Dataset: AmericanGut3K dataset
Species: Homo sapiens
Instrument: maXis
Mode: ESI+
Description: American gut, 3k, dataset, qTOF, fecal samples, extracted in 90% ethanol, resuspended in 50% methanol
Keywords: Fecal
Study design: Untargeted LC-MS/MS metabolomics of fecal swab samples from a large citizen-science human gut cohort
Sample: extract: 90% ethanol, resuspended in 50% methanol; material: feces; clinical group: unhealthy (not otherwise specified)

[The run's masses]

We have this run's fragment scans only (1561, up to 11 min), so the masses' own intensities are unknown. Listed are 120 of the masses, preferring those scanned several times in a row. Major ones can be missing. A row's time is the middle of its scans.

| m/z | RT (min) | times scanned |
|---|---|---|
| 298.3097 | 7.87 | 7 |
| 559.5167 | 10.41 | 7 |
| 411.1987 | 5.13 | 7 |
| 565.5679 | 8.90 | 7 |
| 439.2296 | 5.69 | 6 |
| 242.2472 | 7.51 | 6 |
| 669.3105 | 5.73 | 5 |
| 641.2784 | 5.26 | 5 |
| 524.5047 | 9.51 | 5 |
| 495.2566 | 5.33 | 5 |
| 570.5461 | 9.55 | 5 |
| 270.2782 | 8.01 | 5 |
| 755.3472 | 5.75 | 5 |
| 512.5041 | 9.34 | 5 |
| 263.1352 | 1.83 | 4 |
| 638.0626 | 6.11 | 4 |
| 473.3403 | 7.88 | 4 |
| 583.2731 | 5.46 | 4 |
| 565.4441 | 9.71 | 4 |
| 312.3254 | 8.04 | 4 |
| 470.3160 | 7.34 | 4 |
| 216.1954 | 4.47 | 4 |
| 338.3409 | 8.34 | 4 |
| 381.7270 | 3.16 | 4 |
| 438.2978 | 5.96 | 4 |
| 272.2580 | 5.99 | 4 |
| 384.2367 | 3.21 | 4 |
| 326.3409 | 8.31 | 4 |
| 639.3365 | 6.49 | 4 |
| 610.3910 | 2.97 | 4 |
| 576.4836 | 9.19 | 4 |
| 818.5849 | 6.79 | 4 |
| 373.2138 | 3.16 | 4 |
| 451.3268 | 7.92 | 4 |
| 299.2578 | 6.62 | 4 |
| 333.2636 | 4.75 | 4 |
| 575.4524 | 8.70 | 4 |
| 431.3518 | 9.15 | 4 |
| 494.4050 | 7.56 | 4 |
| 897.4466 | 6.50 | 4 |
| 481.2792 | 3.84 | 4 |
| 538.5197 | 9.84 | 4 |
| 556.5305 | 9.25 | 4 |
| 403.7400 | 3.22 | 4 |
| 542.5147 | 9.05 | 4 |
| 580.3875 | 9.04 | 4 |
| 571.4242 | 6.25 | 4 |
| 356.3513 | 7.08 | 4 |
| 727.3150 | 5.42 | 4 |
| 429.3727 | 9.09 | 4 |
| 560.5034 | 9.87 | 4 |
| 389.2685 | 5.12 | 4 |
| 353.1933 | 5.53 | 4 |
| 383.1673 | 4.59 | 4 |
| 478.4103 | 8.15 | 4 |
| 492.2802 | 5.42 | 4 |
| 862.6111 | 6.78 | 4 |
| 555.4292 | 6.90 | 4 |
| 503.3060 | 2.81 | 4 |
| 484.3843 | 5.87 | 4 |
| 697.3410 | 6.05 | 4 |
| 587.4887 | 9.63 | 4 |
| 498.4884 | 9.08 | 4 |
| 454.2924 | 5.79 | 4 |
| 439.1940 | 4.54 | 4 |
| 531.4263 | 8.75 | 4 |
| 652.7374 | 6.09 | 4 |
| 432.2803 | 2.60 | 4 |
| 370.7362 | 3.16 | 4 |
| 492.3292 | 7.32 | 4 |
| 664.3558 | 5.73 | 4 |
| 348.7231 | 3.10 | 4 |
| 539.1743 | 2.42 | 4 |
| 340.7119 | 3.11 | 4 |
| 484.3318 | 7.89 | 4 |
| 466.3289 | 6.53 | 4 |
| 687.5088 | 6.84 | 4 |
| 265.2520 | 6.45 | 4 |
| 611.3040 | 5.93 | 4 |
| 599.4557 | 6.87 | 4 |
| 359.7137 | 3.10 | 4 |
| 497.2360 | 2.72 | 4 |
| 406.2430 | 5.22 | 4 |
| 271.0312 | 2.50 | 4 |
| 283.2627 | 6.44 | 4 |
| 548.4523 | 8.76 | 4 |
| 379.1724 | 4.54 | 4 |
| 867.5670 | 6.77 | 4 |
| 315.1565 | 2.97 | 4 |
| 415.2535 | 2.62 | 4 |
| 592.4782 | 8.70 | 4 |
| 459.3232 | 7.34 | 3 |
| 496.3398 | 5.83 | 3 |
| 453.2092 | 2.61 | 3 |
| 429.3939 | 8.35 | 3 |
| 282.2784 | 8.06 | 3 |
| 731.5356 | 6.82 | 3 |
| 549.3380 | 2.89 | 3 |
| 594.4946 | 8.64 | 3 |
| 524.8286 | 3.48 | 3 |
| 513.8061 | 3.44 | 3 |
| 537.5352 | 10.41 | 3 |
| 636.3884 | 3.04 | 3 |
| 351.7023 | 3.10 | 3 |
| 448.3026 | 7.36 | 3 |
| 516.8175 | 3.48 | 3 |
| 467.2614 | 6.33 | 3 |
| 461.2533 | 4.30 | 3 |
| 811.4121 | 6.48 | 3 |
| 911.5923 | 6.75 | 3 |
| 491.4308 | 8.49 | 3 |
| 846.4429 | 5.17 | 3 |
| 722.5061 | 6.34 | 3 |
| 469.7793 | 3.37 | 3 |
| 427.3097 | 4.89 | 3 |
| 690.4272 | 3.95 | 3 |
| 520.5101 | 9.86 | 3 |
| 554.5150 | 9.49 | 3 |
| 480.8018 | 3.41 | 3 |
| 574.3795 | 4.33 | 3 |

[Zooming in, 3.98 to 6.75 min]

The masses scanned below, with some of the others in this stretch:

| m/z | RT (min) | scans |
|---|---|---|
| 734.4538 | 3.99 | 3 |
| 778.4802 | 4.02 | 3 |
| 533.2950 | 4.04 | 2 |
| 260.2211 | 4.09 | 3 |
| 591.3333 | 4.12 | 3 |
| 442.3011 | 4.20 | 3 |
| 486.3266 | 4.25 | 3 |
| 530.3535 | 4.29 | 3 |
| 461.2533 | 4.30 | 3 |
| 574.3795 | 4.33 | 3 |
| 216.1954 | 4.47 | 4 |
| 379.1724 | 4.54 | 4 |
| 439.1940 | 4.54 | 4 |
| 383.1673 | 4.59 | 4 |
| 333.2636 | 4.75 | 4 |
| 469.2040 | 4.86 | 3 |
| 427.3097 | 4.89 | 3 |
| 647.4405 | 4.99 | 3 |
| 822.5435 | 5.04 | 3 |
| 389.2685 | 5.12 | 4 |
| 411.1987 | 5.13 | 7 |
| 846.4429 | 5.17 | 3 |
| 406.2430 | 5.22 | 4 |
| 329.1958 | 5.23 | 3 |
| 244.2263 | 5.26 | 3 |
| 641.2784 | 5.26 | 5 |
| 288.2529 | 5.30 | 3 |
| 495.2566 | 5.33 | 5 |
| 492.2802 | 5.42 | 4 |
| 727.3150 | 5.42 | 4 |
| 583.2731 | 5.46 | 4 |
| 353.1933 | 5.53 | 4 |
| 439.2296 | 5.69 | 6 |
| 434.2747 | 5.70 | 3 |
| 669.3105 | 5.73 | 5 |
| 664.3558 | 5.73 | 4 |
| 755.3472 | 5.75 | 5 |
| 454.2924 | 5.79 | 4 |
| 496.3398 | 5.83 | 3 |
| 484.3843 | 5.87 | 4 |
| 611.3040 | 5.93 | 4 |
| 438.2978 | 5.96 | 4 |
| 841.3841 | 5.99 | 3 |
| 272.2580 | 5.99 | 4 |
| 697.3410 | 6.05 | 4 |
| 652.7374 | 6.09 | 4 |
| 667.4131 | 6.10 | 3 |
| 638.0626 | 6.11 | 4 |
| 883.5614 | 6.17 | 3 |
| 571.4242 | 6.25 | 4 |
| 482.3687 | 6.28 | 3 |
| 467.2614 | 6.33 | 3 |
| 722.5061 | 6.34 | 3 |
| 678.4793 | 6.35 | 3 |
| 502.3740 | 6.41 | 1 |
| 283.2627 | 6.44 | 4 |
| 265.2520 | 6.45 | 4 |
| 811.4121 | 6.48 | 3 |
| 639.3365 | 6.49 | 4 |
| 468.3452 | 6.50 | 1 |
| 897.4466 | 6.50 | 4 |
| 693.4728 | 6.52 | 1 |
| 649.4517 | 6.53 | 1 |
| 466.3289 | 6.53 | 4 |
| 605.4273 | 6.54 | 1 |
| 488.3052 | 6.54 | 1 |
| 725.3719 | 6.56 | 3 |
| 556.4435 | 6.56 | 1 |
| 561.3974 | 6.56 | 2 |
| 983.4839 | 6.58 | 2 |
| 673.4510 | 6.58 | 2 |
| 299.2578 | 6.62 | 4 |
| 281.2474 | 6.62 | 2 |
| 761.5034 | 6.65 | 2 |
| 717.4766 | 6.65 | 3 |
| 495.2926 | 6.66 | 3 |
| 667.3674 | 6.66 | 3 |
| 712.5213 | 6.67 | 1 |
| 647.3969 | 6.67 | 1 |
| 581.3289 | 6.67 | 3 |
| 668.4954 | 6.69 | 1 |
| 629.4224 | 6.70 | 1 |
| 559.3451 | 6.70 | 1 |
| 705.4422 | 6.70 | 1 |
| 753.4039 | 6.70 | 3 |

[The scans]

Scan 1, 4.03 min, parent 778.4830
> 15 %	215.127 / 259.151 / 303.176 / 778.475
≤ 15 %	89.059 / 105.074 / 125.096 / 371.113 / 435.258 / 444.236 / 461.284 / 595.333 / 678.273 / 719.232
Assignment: Likely formula C35H68O17 ([M+NH4]+, ion C35H72NO17+). A better scan would help confirm this. Confidence 0.88.
Assigned peaks:
- m/z 89.059 C4H9O2+
- m/z 125.096 C8H13O+
- m/z 215.127 C11H19O4+
- m/z 371.113 C20H19O7+
- m/z 778.475 precursor
Ranked candidates for C35H68O17 [M+NH4]+:
- O=C(O)CCCCCCCC(=O)OCCOCCOCCOCCOCCOCCOCCOCCOCCOCCOCCOCCOCCO (in silico) (16%)
- something else (84%)

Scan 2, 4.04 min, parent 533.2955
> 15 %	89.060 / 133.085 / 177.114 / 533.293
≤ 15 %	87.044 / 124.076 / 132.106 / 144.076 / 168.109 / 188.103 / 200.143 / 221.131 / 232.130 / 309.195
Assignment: Tentative composition C26H45O11+. A better scan would help confirm this.

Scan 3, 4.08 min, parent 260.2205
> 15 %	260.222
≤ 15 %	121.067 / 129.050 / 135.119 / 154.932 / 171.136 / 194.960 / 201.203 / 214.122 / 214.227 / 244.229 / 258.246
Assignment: Tentative composition C14H30NO3+. A better scan would help confirm this.

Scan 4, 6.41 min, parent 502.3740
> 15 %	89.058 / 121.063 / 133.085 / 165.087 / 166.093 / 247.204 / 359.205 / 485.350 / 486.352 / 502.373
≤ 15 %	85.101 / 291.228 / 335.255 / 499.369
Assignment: Tentative composition C27H52NO7+. A better scan would help confirm this.

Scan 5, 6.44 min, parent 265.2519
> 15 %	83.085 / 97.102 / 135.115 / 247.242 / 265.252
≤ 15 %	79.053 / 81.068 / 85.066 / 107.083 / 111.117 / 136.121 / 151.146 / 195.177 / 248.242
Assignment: Composition C18H33O+; not identified further. A better scan would help confirm this.

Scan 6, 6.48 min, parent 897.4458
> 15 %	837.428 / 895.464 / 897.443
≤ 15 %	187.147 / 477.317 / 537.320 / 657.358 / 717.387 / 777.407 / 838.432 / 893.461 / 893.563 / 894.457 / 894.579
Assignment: Tentative composition C43H70NaO18+. A better scan would help confirm this. Confidence 0.71.
Assigned peaks:
- m/z 187.147 C14H19+
- m/z 537.320 C31H46NaO6+
- m/z 657.358 C35H54NaO10+
- m/z 777.407 C41H61O14+
- m/z 897.443 precursor

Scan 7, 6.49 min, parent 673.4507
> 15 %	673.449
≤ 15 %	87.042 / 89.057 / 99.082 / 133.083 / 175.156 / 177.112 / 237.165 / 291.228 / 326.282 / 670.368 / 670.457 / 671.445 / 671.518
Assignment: Tentative composition C36H65O11+. A better scan would help confirm this.

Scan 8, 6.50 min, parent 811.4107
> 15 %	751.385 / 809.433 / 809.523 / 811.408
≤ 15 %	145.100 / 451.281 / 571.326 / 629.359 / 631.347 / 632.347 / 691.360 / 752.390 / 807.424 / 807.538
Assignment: Tentative composition C39H64NaO16+. A better scan would help confirm this.

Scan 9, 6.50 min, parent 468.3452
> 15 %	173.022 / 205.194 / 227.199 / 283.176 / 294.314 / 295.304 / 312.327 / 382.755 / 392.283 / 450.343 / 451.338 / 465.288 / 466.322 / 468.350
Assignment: Composition C23H51NO6P+; not identified further. A better scan would help confirm this.

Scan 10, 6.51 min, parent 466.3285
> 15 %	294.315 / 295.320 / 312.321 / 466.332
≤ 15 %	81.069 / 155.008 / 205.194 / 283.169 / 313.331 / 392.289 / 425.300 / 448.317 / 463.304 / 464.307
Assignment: Probably LPE O-18:1, C23H48NO6P, as [M+H]+. Confidence 0.75.
Assigned peaks:
- m/z 205.194 C15H25+
- m/z 294.315 C20H40N+ (loss of C3H9O6P)
- m/z 392.289 C20H43NO4P+ (loss of C3H6O2)
- m/z 425.300 C21H46O6P+ (loss of C2H3N)
- m/z 448.317 C23H47NO5P+ (loss of H2O)
- m/z 466.332 precursor

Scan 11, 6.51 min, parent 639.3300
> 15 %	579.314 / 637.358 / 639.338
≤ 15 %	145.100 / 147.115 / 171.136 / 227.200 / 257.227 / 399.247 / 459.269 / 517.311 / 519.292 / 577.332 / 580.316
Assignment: Low-mass fragments fit 145.100 C11H13+.

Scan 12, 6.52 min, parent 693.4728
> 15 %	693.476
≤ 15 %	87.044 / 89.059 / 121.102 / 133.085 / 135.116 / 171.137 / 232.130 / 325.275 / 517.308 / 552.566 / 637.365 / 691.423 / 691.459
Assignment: Tentative composition C36H69O12+. A better scan would help confirm this.

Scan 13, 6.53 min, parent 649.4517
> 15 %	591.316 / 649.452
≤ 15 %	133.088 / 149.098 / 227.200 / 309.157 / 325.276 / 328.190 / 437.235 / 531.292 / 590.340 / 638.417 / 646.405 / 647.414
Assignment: Tentative composition C32H66NaO11+. A better scan would help confirm this.

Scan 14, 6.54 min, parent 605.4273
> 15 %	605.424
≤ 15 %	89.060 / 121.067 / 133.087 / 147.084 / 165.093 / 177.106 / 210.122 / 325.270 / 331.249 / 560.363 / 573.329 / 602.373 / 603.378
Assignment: Tentative composition C30H62NaO10+. A better scan would help confirm this.

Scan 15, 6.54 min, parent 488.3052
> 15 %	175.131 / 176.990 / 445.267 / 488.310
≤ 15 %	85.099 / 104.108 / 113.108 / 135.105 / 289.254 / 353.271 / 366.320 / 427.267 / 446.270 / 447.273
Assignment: Low-mass fragments fit 113.108 C6H13N2+, 104.108 C5H14NO+.

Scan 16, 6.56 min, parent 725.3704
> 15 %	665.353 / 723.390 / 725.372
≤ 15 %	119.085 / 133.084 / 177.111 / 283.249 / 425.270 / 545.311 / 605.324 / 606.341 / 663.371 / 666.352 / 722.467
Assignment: Tentative composition C35H58NaO14+. A better scan would help confirm this.

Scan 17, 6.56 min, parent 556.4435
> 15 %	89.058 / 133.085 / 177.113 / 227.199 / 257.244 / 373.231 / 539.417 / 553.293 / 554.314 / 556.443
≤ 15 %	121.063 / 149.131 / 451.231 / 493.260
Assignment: Tentative composition C28H62NO9+.

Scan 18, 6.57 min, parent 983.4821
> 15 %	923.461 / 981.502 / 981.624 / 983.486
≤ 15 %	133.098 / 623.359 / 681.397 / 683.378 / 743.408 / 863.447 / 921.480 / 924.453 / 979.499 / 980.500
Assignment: Tentative composition C47H76NaO20+. A better scan would help confirm this. Confidence 0.78.
Assigned peaks:
- m/z 743.408 C34H63O17+
- m/z 921.480 C46H74NaO17+ (loss of CH2O3)
- m/z 983.486 precursor

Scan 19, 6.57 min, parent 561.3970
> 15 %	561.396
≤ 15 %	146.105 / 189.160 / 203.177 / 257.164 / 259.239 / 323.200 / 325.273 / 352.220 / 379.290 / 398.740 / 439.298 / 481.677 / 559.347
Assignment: Tentative composition C28H58NaO9+. A better scan would help confirm this.

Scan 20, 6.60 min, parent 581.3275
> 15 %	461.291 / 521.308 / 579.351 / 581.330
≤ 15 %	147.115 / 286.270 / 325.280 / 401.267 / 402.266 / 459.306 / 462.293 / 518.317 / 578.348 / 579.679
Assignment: Tentative composition C31H49O10+. A better scan would help confirm this.

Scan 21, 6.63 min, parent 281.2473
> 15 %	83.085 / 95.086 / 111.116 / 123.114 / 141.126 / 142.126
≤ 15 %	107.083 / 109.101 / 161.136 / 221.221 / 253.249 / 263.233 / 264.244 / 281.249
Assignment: Composition C18H33O2+; not identified further. Some main peaks are unassigned, so the spectrum may be mixed.

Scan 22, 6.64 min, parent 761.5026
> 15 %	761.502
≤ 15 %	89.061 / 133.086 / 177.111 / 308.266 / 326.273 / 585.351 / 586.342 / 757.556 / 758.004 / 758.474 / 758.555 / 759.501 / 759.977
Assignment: Tentative composition C40H73O13+. A better scan would help confirm this.

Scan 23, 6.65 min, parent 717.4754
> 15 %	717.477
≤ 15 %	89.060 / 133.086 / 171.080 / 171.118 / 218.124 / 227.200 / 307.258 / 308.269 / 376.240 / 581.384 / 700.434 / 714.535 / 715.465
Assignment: Tentative composition C38H69O12+. A better scan would help confirm this.

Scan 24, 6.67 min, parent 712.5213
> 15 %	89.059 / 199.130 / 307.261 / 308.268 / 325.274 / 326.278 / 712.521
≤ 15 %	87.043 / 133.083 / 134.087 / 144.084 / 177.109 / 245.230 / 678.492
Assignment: Tentative composition C36H74NO12+. A better scan would help confirm this.

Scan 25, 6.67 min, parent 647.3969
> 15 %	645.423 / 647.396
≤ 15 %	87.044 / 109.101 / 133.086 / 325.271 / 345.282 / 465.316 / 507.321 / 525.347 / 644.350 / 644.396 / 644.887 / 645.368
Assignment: Low-mass fragments fit 133.086 C6H13O3+, 109.101 C8H13+, 87.044 C4H7O2+.

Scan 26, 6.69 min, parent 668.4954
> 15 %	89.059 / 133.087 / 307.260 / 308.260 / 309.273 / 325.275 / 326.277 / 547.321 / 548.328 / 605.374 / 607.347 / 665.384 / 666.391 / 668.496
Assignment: Tentative composition C34H70NO11+. The call may need more than this one scan.

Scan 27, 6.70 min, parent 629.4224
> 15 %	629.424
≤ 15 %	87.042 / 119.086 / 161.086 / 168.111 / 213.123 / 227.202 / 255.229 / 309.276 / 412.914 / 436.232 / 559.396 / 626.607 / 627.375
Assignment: Tentative composition C34H61O10+. A better scan would help confirm this.

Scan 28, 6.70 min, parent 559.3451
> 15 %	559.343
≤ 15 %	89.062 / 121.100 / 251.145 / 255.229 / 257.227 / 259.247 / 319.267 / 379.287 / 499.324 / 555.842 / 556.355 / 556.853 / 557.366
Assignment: Composition C27H52NaO10+; not identified further. Another ion of the same compound would help confirm this.

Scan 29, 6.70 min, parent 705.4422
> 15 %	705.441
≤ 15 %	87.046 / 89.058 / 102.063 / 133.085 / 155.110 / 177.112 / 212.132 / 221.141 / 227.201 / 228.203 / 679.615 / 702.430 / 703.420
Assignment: Tentative composition C36H65O13+. A better scan would help confirm this.

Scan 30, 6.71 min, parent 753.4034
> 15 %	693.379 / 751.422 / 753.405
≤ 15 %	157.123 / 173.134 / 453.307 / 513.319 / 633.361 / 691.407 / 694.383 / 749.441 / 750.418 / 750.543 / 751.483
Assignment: Losses from the precursor: C2H4O2 to 693.379.

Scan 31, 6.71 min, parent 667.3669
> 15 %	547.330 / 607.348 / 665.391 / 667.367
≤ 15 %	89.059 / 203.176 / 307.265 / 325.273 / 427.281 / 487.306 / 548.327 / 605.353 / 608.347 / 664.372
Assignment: Losses from the precursor: C6H12O6 to 487.306. Low-mass fragments fit 89.059 C4H9O2+.

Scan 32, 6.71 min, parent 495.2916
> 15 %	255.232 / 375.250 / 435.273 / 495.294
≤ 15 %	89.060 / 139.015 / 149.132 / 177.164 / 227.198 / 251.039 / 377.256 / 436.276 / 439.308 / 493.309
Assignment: Tentative composition C25H44NaO8+. A better scan would help confirm this. Confidence 0.87.
Assigned peaks:
- m/z 89.060 C4H9O2+
- m/z 149.132 C11H17+
- m/z 177.164 C13H21+
- m/z 255.232 C16H31O2+
- m/z 495.294 precursor

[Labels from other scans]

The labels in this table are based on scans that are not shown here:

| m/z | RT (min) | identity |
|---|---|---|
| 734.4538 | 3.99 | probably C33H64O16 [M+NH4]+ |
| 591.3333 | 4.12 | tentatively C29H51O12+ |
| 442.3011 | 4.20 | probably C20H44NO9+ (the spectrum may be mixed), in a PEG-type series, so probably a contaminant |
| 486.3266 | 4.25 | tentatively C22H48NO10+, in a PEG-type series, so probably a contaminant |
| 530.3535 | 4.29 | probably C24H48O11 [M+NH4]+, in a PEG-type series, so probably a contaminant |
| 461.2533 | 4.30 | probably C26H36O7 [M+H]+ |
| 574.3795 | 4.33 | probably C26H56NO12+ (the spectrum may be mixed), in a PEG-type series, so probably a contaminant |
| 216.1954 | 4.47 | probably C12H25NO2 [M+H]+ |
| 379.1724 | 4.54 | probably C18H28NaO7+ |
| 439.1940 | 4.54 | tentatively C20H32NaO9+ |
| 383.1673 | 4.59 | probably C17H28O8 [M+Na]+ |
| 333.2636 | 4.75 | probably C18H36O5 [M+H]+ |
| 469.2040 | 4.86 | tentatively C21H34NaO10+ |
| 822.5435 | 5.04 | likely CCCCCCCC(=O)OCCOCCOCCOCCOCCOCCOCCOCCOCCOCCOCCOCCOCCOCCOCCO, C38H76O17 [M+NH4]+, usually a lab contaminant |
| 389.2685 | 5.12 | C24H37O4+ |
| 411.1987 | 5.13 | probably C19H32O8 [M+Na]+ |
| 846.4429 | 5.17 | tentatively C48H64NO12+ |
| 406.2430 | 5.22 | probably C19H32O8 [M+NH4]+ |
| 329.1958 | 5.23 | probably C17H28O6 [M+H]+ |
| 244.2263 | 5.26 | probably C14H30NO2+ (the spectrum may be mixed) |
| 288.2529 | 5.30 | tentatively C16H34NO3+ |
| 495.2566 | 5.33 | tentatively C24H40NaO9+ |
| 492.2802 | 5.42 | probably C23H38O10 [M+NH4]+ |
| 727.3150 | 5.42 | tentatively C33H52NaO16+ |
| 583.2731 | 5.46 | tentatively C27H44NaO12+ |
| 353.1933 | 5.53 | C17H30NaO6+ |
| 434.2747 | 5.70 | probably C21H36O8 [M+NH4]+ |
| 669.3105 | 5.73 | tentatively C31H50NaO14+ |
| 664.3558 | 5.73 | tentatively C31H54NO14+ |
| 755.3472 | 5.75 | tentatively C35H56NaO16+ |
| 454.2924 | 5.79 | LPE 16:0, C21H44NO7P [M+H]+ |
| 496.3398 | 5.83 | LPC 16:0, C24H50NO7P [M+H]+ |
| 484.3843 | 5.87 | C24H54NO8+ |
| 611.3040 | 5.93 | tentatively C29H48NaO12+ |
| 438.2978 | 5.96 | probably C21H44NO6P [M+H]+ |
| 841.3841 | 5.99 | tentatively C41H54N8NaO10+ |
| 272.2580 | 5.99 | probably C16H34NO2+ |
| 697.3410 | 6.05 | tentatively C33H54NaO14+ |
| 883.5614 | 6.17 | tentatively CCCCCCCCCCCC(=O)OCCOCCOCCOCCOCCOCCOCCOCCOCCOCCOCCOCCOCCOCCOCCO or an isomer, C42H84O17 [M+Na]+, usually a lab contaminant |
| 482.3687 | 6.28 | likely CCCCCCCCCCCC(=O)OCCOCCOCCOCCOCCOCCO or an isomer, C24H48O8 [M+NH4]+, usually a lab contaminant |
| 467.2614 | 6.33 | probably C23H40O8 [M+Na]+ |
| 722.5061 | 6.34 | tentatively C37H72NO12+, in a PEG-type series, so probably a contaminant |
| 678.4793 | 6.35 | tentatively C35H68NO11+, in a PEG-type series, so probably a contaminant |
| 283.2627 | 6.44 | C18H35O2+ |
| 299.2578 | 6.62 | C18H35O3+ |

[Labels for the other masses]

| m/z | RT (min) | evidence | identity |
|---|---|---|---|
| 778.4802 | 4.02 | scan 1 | probably C35H68O17 [M+NH4]+ |
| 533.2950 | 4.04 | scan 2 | tentatively C26H45O11+ |
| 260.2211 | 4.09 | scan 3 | tentatively C14H30NO3+ |
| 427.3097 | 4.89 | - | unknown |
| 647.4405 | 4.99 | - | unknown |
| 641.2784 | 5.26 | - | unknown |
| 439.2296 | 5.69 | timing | probably [M+Na]+ of the molecule that gives 434.2747 (C21H36O8) |
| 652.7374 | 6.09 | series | likely an ethoxylated polymer, in a series 44.026 Da apart in neutral mass |
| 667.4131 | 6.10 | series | likely an ethoxylated polymer, in a series 44.026 Da apart in neutral mass |
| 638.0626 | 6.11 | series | likely an ethoxylated polymer, in a series 44.026 Da apart in neutral mass |
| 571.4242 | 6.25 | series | likely an ethoxylated polymer, in a series 44.026 Da apart in neutral mass |
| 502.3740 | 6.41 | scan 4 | tentatively C27H52NO7+, in a PEG-type series, so probably a contaminant |
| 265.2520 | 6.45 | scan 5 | probably C18H33O+ |
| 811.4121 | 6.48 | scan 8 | tentatively C39H64NaO16+ |
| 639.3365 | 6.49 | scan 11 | unknown |
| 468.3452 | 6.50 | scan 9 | probably C23H51NO6P+ |
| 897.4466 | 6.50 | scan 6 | tentatively C43H70NaO18+ |
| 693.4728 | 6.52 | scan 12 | tentatively C36H69O12+ |
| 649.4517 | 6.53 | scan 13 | tentatively C32H66NaO11+ |
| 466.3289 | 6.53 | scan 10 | likely LPE O-18:1, C23H48NO6P [M+H]+ |
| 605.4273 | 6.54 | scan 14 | tentatively C30H62NaO10+ |
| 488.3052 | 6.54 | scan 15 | unknown |
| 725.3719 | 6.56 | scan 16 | tentatively C35H58NaO14+ |
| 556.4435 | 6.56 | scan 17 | tentatively C28H62NO9+ |
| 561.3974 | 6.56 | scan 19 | tentatively C28H58NaO9+ |
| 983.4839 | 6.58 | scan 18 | tentatively C47H76NaO20+ |
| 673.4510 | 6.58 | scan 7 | tentatively C36H65O11+, in a PEG-type series, so probably a contaminant |
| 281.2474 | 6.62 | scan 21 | probably C18H33O2+ (the spectrum may be mixed) |
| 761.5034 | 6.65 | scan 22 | tentatively C40H73O13+, in a PEG-type series, so probably a contaminant |
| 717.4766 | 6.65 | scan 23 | tentatively C38H69O12+, in a PEG-type series, so probably a contaminant |
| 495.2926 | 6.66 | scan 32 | tentatively C25H44NaO8+ |
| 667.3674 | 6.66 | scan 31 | unknown |
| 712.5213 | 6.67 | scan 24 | tentatively C36H74NO12+ |
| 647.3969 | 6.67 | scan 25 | unknown |
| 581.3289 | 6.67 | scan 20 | tentatively C31H49O10+ |
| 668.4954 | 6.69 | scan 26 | tentatively C34H70NO11+ |
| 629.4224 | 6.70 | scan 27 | tentatively C34H61O10+, in a PEG-type series, so probably a contaminant |
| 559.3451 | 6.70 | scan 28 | probably C27H52NaO10+ |
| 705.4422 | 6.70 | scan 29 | tentatively C36H65O13+ |
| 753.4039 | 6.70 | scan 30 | unknown |

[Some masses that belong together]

- At 5.70 min, 2 masses probably come from one molecule, C21H36O8: 434.2747 [M+NH4]+ and 439.2296 [M+Na]+.